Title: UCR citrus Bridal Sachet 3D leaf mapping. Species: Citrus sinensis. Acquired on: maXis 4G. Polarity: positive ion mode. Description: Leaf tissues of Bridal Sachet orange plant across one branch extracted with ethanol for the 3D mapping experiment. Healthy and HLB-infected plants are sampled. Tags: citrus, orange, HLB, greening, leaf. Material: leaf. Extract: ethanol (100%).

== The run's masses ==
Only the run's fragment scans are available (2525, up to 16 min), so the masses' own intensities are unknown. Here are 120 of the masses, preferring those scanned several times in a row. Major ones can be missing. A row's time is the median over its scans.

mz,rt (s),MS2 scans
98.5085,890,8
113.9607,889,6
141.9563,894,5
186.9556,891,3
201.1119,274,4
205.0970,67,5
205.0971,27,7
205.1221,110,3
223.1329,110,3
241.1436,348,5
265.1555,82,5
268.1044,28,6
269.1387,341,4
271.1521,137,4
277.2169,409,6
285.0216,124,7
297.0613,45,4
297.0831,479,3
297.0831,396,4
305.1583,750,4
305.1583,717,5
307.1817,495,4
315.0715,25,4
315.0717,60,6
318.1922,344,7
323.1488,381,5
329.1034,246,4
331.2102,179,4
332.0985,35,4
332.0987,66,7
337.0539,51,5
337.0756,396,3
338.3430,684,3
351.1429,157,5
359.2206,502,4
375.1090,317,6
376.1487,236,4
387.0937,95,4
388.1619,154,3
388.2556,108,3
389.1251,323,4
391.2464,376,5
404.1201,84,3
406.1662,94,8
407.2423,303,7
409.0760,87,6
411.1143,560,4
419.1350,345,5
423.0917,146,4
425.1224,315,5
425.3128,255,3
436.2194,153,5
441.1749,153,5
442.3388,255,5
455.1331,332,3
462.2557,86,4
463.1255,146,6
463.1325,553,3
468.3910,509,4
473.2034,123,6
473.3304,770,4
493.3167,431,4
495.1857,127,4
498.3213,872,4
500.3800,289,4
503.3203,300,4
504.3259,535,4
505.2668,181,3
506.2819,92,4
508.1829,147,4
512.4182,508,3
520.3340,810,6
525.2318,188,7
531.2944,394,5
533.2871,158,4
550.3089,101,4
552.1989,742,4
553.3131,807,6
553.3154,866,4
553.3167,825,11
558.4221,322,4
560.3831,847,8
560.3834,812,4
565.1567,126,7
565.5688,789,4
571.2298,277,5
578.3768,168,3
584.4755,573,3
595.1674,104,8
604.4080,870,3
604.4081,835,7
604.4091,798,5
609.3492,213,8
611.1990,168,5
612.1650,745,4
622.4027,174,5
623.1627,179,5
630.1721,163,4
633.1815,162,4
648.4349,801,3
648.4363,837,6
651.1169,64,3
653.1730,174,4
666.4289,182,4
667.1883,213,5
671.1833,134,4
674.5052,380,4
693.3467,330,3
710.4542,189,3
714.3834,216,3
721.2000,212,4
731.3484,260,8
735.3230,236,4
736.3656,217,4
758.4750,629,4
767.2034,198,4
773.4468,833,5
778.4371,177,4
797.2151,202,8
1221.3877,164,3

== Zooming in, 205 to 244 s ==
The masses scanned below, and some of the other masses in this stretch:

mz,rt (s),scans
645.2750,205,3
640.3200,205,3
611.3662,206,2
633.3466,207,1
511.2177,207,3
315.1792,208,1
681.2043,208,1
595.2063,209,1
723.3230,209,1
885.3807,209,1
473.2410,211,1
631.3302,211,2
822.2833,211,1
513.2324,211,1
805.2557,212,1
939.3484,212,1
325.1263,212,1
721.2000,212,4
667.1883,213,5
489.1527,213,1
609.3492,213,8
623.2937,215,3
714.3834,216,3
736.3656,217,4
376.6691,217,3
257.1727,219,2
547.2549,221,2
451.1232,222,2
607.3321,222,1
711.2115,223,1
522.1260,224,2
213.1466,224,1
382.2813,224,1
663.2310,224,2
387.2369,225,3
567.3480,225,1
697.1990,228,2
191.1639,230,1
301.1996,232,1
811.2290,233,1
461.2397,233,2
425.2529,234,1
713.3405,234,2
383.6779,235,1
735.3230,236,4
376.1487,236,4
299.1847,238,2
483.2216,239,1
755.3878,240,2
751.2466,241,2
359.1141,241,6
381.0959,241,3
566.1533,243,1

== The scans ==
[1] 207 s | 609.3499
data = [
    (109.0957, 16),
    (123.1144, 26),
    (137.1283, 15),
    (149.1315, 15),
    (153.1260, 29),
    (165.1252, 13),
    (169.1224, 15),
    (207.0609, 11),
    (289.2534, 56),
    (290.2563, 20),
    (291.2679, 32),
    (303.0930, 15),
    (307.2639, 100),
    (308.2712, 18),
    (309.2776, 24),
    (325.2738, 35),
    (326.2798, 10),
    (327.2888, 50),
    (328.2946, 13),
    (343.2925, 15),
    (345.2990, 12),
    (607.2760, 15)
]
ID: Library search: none. Formula: undetermined.

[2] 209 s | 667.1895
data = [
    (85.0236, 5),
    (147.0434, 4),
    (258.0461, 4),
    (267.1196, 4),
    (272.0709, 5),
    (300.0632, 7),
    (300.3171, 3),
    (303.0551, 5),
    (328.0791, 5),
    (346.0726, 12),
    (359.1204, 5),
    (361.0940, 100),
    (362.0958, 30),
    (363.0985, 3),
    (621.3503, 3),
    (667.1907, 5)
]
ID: Likely formula C30H34O17 ([M+H]+, ion C30H35O17+). Confidence 0.93.
Peak assignments:
- 147.0434 = C9H7O2+
- 303.0551 = C8H15O12+
- 359.1204 = C12H23O12+
- 667.1907 = C30H35O17+ precursor
Ranked candidates for C30H34O17 [M+H]+:
- 0.13 COc1cc(-c2cc(=O)c3c(O)c(OC)c(OC4OC(COC(=O)CC(C)(O)CC(=O)O)C(O)C(O)C4O)c(OC)c3o2)ccc1O
- 0.09 COc1cc(-c2cc(=O)c3c(O)c(OC)c(O)c(OC)c3o2)ccc1OC1OC(COC(=O)CC(C)(O)CC(=O)O)C(O)C(O)C1O
- 0.07 COc1cc(-c2cc(=O)c3c(O)c(OC)c(OC4OC(COC(=O)CC(C)(O)CC(=O)O)C(O)C(O)C4O)cc3o2)cc(OC)c1O (in silico)
- 0.71 something else

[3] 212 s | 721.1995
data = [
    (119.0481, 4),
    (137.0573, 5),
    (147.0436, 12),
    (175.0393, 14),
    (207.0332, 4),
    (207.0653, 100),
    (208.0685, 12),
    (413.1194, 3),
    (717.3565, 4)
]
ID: Tentative composition C33H37O18+. Confidence 0.67.
Peak assignments:
- 119.0481 = C8H7O+
- 147.0436 = C9H7O2+
- 175.0393 = C10H7O3+
- 207.0653 = C11H11O4+

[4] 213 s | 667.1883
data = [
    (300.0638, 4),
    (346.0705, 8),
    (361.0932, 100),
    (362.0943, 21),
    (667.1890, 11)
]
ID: Likely formula C30H34O17 ([M+H]+, ion C30H35O17+). Confidence 0.97.
Ranked candidates for C30H34O17 [M+H]+:
- 0.13 COc1cc(-c2cc(=O)c3c(O)c(OC)c(OC4OC(COC(=O)CC(C)(O)CC(=O)O)C(O)C(O)C4O)c(OC)c3o2)ccc1O
- 0.09 COc1cc(-c2cc(=O)c3c(O)c(OC)c(O)c(OC)c3o2)ccc1OC1OC(COC(=O)CC(C)(O)CC(=O)O)C(O)C(O)C1O
- 0.07 COc1cc(-c2cc(=O)c3c(O)c(OC)c(OC4OC(COC(=O)CC(C)(O)CC(=O)O)C(O)C(O)C4O)cc3o2)cc(OC)c1O (in silico)
- 0.71 something else

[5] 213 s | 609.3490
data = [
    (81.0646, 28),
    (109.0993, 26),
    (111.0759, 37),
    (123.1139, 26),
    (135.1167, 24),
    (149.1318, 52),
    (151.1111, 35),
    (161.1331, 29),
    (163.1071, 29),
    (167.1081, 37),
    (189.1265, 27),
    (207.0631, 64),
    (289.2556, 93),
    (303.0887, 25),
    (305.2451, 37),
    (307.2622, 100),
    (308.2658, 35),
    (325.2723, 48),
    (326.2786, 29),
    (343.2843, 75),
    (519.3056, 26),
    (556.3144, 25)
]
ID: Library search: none. Formula: undetermined. Small ions: 135.1167 C10H15+.

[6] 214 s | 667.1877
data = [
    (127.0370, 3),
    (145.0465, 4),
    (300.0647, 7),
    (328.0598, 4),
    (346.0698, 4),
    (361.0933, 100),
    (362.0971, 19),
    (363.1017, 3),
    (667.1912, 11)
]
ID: Likely formula C30H34O17 ([M+H]+, ion C30H35O17+). Confidence 0.99. Likely class: Flavonoids.
Ranked candidates for C30H34O17 [M+H]+:
- 0.13 COc1cc(-c2cc(=O)c3c(O)c(OC)c(OC4OC(COC(=O)CC(C)(O)CC(=O)O)C(O)C(O)C4O)c(OC)c3o2)ccc1O
- 0.09 COc1cc(-c2cc(=O)c3c(O)c(OC)c(O)c(OC)c3o2)ccc1OC1OC(COC(=O)CC(C)(O)CC(=O)O)C(O)C(O)C1O
- 0.07 COc1cc(-c2cc(=O)c3c(O)c(OC)c(OC4OC(COC(=O)CC(C)(O)CC(=O)O)C(O)C(O)C4O)cc3o2)cc(OC)c1O (in silico)
- 0.71 something else

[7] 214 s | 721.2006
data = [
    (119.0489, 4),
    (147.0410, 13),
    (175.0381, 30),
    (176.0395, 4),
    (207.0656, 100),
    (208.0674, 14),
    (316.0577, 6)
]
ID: Tentative composition C33H37O18+. Confidence 0.67.
Peak assignments:
- 175.0381 = C10H7O3+
- 207.0656 = C11H11O4+

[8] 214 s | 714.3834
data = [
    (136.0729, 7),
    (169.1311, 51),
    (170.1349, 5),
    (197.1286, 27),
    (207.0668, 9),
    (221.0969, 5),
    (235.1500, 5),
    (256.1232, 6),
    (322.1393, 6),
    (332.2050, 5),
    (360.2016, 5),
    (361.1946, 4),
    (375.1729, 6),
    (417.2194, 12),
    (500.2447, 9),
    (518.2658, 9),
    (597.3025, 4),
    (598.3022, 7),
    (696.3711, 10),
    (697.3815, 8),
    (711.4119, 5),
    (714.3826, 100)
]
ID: Likely formula C35H51N7O9 ([M+H]+, ion C35H52N7O9+). Confidence 0.90.
Peak assignments:
- 197.1286 = C10H17N2O2+
- 207.0668 = C12H7N4+
- 235.1500 = C7H19N6O3+
- 256.1232 = C6H18N5O6+
- 696.3711 = C35H50N7O8+ (loss of H2O)
- 714.3826 = C35H52N7O9+ precursor
Ranked candidates for C35H51N7O9 [M+H]+:
- 0.21 CC(C)C1NC(=O)C2CCCN2C(=O)C(C(C)C)NC(=O)C2CCCN2C(=O)C(C(C)O)NC(=O)CNC(=O)C(Cc2ccc(O)cc2)NC1=O (in silico)
- 0.79 something else

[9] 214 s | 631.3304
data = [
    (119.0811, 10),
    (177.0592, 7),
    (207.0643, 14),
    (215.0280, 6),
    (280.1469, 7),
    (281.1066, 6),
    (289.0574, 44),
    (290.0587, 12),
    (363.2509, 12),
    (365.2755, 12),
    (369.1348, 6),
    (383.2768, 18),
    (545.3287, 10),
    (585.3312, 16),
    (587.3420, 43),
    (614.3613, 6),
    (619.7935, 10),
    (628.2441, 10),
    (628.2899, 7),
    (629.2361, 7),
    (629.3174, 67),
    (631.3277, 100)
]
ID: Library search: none. Formula: undetermined. Precursor loses CO2 to 587.3420, C3H2O3 to 545.3287.

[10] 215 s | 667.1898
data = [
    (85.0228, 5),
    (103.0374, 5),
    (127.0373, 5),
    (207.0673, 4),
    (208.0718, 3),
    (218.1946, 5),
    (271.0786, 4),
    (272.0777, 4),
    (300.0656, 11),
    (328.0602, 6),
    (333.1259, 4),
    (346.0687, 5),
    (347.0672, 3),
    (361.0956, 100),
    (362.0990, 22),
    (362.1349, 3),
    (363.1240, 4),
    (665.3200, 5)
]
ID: Tentative composition C30H35O17+. Confidence 0.67.
Peak assignments:
- 103.0374 = C4H7O3+
- 127.0373 = C6H7O3+
- 271.0786 = C12H15O7+
- 361.0956 = C11H21O13+

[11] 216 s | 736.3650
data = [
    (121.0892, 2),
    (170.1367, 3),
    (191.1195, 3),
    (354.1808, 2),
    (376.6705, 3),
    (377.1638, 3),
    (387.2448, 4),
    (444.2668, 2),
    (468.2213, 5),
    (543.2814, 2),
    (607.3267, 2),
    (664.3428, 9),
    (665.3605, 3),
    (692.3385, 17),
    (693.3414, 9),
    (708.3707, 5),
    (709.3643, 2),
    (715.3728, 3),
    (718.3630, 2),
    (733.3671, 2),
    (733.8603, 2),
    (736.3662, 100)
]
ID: Elutes with scan 8, and the two masses fit one molecule, C35H51N7O9, as [M+H]+ there and [M+Na]+ here. So this ion is probably C35H51N7NaO9+.

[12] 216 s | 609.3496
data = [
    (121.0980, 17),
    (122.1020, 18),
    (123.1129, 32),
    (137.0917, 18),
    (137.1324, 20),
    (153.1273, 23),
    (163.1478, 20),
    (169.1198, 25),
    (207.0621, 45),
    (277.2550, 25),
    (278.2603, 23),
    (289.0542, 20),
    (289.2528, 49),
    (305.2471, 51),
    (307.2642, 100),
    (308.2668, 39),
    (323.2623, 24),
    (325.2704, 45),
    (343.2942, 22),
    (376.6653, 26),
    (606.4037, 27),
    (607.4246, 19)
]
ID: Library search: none. Formula: undetermined. Small ions: 163.1478 C12H19+, 137.1324 C10H17+.

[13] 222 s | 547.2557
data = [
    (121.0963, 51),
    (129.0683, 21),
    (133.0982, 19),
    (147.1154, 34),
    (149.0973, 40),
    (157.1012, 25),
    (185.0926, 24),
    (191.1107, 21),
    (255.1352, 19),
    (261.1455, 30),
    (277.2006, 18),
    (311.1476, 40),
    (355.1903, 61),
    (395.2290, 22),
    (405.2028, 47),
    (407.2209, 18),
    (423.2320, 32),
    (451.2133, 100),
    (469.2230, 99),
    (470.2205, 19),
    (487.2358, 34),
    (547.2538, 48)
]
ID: Tentative composition C29H39O10+. This scan alone may not settle the call. Confidence 0.84.
Peak assignments:
- 129.0683 = C10H9+
- 147.1154 = C11H15+
- 157.1012 = C12H13+
- 255.1352 = C17H19O2+
- 261.1455 = C16H21O3+
- 277.2006 = C14H29O5+
- 311.1476 = C16H23O6+
- 355.1903 = C22H27O4+
- 405.2028 = C26H29O4+
- 407.2209 = C26H31O4+
- 423.2320 = C23H35O7+
- 451.2133 = C27H31O6+
- 469.2230 = C27H33O7+ (loss of C2H6O3)
- 547.2538 = C29H39O10+ precursor

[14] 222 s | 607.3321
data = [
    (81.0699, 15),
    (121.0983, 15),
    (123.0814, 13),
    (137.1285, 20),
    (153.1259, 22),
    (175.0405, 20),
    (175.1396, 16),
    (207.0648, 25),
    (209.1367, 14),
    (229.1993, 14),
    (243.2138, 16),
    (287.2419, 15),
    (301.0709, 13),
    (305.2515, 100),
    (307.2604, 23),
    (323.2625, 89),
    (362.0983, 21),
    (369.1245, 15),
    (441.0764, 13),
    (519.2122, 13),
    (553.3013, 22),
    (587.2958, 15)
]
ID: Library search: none. Formula: undetermined. Precursor loses 3 H2O to 553.3013. Small ions: 123.0814 C8H11O+, 81.0699 C6H9+.

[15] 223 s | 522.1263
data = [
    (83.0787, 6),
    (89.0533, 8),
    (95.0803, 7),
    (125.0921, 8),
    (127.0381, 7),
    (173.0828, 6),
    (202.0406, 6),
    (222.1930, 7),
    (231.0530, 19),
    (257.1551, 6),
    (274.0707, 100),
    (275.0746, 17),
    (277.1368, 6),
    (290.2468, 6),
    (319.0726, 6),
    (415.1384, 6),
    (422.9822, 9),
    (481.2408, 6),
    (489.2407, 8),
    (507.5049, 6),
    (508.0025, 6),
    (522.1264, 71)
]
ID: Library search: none. Tentative formulas, best first: C18H29NNaO13S+, score 0.11.

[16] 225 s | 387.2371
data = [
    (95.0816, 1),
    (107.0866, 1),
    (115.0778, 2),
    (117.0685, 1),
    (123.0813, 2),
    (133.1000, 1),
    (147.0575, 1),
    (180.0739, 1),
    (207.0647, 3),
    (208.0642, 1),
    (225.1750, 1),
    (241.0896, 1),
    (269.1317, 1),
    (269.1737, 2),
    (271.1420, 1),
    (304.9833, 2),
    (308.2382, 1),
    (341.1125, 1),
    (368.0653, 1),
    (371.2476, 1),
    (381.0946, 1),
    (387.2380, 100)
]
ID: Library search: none. Formula: undetermined. Small ions: 123.0813 C8H11O+, 107.0866 C8H11+.

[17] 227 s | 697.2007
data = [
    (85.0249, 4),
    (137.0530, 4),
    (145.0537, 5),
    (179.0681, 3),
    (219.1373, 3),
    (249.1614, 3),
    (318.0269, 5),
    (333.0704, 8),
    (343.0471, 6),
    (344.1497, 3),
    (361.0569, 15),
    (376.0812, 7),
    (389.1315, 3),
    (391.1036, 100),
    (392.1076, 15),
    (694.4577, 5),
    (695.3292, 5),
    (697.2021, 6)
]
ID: Tentative composition C31H37O18+. Confidence 0.63.
Peak assignments:
- 343.0471 = C10H15O13+
- 697.2021 = C31H37O18+ precursor
Ranked candidates for C31H36O18 [M+H]+:
- 0.38 COc1cc(-c2oc3c(OC)c(O)c(OC)c(OC)c3c(=O)c2OC2OC(COC(=O)CC(C)(O)CC(=O)O)C(O)C(O)C2O)ccc1O
- 0.62 something else

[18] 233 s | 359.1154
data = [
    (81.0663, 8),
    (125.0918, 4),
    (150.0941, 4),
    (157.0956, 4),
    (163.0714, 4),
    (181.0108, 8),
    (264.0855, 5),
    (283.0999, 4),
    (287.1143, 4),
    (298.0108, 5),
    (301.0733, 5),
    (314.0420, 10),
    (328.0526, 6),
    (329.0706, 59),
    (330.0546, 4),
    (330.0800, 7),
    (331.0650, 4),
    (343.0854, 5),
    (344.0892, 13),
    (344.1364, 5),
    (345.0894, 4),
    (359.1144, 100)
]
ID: Tentative composition C19H20ClN2O3+. Confidence 0.59.
Peak assignments:
- 157.0956 = C7H13N2O2+
- 283.0999 = C17H16ClN2+ (loss of C2H4O3)
- 301.0733 = C16H14ClN2O2+ (loss of C3H6O)
- 329.0706 = C17H14ClN2O3+ (loss of C2H6)
- 343.0854 = C18H16ClN2O3+ (loss of CH4)
- 359.1144 = C19H20ClN2O3+ precursor
Ranked candidates for C19H19ClN2O3 [M+H]+:
- 0.10 COc1cc(C)c2c(OC)c(Nc3ccc(Cl)cc3)cc(OC)c2n1
- 0.90 something else

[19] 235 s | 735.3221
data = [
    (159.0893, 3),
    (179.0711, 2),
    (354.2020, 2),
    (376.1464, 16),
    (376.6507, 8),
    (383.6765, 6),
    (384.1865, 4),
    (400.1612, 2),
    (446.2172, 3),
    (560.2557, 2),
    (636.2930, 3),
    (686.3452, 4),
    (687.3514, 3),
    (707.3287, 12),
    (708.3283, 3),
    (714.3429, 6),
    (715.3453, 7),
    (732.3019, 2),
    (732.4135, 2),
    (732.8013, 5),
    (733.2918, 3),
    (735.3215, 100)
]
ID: [M+Na]+ of C37H44N8O7; a weak lead is Citrusin II, CC1NC(=O)C2CCCN2C(=O)CNC(=O)CNC(=O)C(Cc2c[nH]c3ccccc23)NC(=O)C(Cc2ccccc2)NC(=O)C2CCCN2C1=O or something close to it. This scan alone may not settle the call. Confidence 0.51.
Peak assignments:
- 159.0893 = C8H12N2Na+
- 179.0711 = C10H11O3+
- 707.3287 = C36H44N8NaO6+ (loss of CO)
- 735.3215 = C37H44N8NaO7+ precursor

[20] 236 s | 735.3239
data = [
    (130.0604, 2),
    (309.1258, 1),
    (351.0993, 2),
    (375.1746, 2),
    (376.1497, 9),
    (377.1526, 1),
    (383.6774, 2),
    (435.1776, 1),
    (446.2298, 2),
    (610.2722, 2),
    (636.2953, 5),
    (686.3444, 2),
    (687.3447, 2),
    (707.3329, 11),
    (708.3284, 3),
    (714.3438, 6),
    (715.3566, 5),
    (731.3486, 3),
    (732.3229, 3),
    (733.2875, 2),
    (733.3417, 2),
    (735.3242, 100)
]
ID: Tentative composition C37H44N8NaO7+. This scan alone may not settle the call.

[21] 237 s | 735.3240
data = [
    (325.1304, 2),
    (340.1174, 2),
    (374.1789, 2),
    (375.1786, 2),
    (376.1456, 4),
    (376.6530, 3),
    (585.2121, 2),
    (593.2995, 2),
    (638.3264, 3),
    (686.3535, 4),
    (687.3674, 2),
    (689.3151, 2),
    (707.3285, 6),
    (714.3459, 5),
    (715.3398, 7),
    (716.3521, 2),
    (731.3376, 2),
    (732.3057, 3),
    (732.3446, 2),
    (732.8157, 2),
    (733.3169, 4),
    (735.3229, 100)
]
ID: Tentative composition C37H44N8NaO7+. This scan alone may not settle the call. Confidence 0.81.
Peak assignments:
- 689.3151 = C36H42N8NaO5+ (loss of CH2O2)
- 707.3285 = C36H44N8NaO6+ (loss of CO)

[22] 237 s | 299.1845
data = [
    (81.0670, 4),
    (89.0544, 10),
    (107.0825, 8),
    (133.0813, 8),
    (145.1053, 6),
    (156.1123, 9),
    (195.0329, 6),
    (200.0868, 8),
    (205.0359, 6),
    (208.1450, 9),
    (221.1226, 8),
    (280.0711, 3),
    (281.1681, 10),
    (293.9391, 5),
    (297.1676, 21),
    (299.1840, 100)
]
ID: Tentative composition C16H27O5+. This scan alone may not settle the call.

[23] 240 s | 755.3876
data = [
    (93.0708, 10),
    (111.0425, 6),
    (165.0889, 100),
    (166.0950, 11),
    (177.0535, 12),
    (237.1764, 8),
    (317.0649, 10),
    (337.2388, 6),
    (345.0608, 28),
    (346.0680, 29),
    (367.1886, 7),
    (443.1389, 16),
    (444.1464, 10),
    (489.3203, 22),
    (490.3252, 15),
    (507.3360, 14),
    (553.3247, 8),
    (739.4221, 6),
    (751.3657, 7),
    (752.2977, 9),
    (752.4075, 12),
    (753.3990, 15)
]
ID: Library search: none. Formula: undetermined. Small ions: 93.0708 C7H9+.

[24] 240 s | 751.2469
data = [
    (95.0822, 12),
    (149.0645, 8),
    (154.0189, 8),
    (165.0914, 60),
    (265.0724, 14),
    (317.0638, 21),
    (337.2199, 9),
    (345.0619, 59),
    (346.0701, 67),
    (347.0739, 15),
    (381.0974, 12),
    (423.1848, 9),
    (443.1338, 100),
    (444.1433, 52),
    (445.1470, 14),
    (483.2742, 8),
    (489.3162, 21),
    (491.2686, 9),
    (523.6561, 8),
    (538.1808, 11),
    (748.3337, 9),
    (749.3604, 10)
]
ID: Tentative composition C33H44NaO18+. This scan alone may not settle the call. Confidence 0.79.
Peak assignments:
- 165.0914 = C10H13O2+
- 337.2199 = C16H33O7+

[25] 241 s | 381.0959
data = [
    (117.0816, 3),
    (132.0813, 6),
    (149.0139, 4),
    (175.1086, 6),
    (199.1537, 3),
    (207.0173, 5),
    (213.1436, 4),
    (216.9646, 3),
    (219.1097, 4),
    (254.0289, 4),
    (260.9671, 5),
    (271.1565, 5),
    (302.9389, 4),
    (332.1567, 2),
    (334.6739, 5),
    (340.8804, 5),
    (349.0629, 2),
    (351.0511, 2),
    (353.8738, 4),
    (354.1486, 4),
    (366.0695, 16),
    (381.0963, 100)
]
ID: Composition C19H18NaO7+; not identified further. This scan alone may not settle the call.

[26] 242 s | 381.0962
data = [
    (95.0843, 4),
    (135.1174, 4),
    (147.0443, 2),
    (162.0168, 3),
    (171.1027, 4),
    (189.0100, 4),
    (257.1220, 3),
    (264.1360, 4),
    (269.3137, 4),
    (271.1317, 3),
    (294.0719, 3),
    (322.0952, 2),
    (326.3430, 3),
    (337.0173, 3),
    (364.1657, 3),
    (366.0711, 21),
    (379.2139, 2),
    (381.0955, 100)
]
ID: Tentative composition C19H18NaO7+. This scan alone may not settle the call.

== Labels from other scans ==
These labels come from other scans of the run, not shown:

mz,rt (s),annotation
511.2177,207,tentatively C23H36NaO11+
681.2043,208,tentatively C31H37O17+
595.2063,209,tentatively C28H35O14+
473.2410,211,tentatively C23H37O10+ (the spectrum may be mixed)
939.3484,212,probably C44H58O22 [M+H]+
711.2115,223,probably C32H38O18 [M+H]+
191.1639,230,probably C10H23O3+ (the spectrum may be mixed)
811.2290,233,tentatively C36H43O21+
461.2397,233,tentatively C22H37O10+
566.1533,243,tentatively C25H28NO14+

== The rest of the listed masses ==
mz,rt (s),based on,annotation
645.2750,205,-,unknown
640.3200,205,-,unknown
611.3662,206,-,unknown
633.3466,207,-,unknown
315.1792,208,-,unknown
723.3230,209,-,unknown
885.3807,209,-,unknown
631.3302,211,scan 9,unknown
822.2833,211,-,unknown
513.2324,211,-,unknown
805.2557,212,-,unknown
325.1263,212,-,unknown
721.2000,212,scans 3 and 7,tentatively C33H37O18+
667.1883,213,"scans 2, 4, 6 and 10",probably C30H34O17 [M+H]+
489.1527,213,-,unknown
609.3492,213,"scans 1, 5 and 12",unknown
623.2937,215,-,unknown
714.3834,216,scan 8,probably C35H51N7O9 [M+H]+
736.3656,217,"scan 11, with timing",probably [M+Na]+ of the molecule that gives 714.3834 (C35H51N7O9)
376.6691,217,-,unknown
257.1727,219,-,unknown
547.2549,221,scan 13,tentatively C29H39O10+
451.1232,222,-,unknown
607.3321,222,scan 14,unknown
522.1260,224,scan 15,unknown
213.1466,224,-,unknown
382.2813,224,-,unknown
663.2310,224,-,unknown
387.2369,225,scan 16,unknown
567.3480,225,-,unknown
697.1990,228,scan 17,tentatively C31H37O18+
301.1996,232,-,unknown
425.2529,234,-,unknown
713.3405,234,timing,probably [M+H]+ of the molecule that gives 735.3230 (tentatively Citrusin II or an isomer)
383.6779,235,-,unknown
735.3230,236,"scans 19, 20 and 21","tentatively Citrusin II or an isomer, C37H44N8O7 [M+Na]+"
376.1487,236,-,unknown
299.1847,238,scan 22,tentatively C16H27O5+
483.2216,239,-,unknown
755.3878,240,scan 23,unknown
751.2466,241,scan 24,tentatively C33H44NaO18+
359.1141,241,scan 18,tentatively C19H20ClN2O3+
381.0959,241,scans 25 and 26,probably C19H18NaO7+

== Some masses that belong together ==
- At 216 s, 2 masses probably come from one molecule, C35H51N7O9: 714.3834 [M+H]+ and 736.3656 [M+Na]+.
- At 236 s, 2 masses probably come from one molecule, tentatively Citrusin II or an isomer (C37H44N8O7): 735.3230 [M+Na]+ and 713.3405 [M+H]+.